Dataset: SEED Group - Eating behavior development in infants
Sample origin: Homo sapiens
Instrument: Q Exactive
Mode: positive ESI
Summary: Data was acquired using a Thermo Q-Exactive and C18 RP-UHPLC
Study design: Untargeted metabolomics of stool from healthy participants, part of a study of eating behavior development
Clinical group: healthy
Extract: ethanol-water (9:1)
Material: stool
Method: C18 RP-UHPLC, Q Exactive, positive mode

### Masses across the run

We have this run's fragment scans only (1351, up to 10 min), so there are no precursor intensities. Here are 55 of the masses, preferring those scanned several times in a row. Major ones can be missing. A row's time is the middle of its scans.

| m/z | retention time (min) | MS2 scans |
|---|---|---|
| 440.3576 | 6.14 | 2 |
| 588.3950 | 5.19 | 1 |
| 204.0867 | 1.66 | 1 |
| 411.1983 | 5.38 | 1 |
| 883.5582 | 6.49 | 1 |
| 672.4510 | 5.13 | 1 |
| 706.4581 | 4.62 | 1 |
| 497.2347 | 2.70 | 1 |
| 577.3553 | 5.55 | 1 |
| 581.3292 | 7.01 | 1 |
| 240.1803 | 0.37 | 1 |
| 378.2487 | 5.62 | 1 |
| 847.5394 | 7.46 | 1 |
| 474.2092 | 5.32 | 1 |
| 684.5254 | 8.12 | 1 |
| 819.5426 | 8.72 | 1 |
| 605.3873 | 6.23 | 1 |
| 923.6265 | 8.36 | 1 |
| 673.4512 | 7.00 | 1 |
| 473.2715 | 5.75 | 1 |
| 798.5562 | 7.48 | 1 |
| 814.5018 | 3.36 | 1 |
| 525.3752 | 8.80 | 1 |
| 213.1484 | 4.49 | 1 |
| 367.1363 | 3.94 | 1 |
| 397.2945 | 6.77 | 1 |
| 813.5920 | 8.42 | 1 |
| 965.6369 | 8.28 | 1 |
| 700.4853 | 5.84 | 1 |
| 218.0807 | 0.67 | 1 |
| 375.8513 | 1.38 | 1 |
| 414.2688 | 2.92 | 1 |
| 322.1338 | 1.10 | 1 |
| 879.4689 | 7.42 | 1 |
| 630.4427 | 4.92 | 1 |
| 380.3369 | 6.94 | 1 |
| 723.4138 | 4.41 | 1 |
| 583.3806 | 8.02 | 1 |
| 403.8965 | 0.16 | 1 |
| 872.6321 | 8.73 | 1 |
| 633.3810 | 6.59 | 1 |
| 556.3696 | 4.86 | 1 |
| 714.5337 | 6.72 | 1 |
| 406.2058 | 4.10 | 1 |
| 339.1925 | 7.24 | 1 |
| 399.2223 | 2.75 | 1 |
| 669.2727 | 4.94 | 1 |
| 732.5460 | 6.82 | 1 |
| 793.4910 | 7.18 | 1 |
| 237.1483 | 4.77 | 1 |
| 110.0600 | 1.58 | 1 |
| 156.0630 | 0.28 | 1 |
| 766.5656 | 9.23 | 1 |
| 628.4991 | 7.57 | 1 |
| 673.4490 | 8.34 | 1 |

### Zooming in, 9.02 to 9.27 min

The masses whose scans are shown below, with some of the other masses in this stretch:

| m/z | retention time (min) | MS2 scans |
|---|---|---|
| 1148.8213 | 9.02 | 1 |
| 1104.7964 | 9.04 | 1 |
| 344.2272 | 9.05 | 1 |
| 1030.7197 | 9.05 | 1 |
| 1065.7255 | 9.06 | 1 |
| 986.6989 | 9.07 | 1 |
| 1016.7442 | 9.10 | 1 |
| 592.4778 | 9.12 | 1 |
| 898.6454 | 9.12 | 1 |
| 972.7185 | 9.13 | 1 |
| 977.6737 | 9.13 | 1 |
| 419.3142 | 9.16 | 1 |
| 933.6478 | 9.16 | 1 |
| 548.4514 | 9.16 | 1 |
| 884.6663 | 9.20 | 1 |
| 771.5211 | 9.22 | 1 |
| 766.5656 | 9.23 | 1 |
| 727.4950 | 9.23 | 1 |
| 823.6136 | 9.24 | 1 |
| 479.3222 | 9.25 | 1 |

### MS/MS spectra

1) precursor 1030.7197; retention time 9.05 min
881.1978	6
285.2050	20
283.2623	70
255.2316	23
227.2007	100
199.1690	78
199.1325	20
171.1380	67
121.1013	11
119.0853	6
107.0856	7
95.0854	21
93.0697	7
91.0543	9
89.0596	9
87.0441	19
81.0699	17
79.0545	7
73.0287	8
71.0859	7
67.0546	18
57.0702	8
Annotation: Low-mass fragments fit 171.1380 C10H19O2+, 121.1013 C9H13+, 119.0853 C9H11+, 107.0856 C8H11+, 95.0854 C7H11+, 93.0697 C7H9+, 91.0543 C7H7+, 89.0596 C4H9O2+, 87.0441 C4H7O2+, 81.0699 C6H9+, 79.0545 C6H7+, 73.0287 C3H5O2+, 71.0859 C5H11+, 67.0546 C5H7+, 57.0702 C4H9+.

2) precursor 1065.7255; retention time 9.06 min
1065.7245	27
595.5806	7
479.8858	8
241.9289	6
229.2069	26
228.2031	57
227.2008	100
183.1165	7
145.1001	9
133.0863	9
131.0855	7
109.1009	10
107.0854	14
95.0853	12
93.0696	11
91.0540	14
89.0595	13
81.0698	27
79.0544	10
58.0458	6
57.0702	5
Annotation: Likely formula C54H106O18 ([M+Na]+, ion C54H106NaO18+). Another ion of the same compound would help confirm this.
Assigned peaks: m/z 1065.7245 C54H106NaO18+ (precursor) | m/z 595.5806 C40H76NaO+ | m/z 227.2008 C14H27O2+ | m/z 183.1165 C14H15+ | m/z 131.0855 C10H11+ | m/z 109.1009 C8H13+ | m/z 107.0854 C8H11+ | m/z 95.0853 C7H11+ | m/z 93.0696 C7H9+ | m/z 91.0540 C7H7+ | m/z 89.0595 C4H9O2+ | m/z 81.0698 C6H9+ | m/z 79.0544 C6H7+ | m/z 57.0702 C4H9+

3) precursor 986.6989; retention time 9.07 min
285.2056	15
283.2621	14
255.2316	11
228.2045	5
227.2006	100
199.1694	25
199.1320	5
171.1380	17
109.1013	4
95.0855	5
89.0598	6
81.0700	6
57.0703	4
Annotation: Low-mass fragments fit 171.1380 C10H19O2+, 89.0598 C4H9O2+, 81.0700 C6H9+.

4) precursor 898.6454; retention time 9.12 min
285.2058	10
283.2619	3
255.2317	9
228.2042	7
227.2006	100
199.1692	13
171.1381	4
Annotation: Best ion formula, uncertain: C46H92NO15+.
Assigned peaks: m/z 285.2058 C16H29O4+ | m/z 255.2317 C16H31O2+ | m/z 227.2006 C14H27O2+ | m/z 199.1692 C12H23O2+ | m/z 171.1381 C10H19O2+

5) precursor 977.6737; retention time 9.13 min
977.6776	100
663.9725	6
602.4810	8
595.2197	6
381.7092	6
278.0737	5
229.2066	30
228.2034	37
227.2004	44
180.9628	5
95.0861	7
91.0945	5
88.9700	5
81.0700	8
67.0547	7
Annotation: Tentatively CCCCCCCCCCCC(=O)OCCOCCOCCOCCOCCOCCOCCOCCOCCOCCOCCOCCOCCOC(=O)CCCCCCCCCCC or a related isomer (C50H98O16, [M+Na]+).

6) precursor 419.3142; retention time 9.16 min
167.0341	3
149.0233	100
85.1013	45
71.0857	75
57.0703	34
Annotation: Formula candidates: C26H43O4+ 0.89. If C26H43O4+: fragments: 149.0233 C8H5O3+, 85.1013 C6H13+, 71.0857 C5H11+, 57.0703 C4H9+. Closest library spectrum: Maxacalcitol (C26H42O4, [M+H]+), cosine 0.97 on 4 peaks; too weak to name it. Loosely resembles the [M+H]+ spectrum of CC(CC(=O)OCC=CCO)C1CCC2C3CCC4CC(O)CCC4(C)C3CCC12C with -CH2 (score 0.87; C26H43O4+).

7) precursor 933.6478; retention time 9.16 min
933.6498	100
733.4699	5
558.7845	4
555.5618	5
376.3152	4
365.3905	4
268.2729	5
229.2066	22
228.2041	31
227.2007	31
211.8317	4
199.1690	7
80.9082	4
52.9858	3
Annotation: Best ion formula, uncertain: C48H94NaO15+. A better scan would help confirm this.

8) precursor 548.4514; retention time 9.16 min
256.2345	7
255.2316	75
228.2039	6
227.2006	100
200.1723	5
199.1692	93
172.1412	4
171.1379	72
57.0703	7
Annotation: Best ion formula, uncertain: C30H62NO7+.
Assigned peaks: m/z 255.2316 C16H31O2+ | m/z 227.2006 C14H27O2+ | m/z 199.1692 C12H23O2+ | m/z 171.1379 C10H19O2+ | m/z 57.0703 C4H9+

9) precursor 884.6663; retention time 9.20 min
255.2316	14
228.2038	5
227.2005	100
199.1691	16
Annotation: Likely formula C46H90O14 ([M+NH4]+, ion C46H94NO14+).
Assigned peaks: m/z 255.2316 C16H31O2+ | m/z 227.2005 C14H27O2+ | m/z 199.1691 C12H23O2+

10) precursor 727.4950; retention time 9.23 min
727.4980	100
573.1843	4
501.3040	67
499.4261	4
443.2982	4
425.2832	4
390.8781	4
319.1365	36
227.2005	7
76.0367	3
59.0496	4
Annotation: Low-mass fragments fit 59.0496 C3H7O+. Formula candidates: C35H71N2O13+ 0.11.

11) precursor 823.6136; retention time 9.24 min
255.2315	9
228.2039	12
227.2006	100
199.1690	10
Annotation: Best ion formula, uncertain: C44H87O13+. Another ion of the same compound would help confirm this.
Assigned peaks: m/z 255.2315 C16H31O2+ | m/z 227.2006 C14H27O2+ | m/z 199.1690 C12H23O2+

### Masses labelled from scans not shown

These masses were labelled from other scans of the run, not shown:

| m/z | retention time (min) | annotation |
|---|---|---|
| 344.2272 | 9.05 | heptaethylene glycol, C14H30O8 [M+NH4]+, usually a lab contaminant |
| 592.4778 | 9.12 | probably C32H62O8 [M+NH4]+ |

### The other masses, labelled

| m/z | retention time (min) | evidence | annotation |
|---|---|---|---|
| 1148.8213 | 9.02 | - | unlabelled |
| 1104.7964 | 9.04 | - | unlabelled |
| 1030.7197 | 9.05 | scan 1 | unlabelled |
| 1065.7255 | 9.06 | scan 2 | probably C54H106O18 [M+Na]+ |
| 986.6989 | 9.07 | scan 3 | unlabelled |
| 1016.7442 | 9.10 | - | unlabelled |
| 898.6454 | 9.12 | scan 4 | tentatively C46H92NO15+ |
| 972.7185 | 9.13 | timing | probably [M+NH4]+ of the molecule that gives 977.6737 (C50H98O16), usually a lab contaminant |
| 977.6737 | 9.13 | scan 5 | tentatively CCCCCCCCCCCC(=O)OCCOCCOCCOCCOCCOCCOCCOCCOCCOCCOCCOCCOCCOC(=O)CCCCCCCCCCC or an isomer, C50H98O16 [M+Na]+, usually a lab contaminant |
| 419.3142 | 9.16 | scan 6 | unlabelled |
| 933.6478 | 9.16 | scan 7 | tentatively C48H94NaO15+ |
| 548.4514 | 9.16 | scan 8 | tentatively C30H62NO7+ |
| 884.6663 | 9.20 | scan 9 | probably C46H90O14 [M+NH4]+ |
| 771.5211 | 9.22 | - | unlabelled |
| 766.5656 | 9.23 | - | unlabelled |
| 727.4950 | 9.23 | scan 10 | unlabelled |
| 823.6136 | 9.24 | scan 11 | tentatively C44H87O13+ |
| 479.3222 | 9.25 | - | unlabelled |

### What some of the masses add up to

- At 9.13 min, 2 masses probably come from one molecule, tentatively CCCCCCCCCCCC(=O)OCCOCCOCCOCCOCCOCCOCCOCCOCCOCCOCCOCCOCCOC(=O)CCCCCCCCCCC or an isomer (C50H98O16), usually a lab contaminant: 977.6737 [M+Na]+ and 972.7185 [M+NH4]+.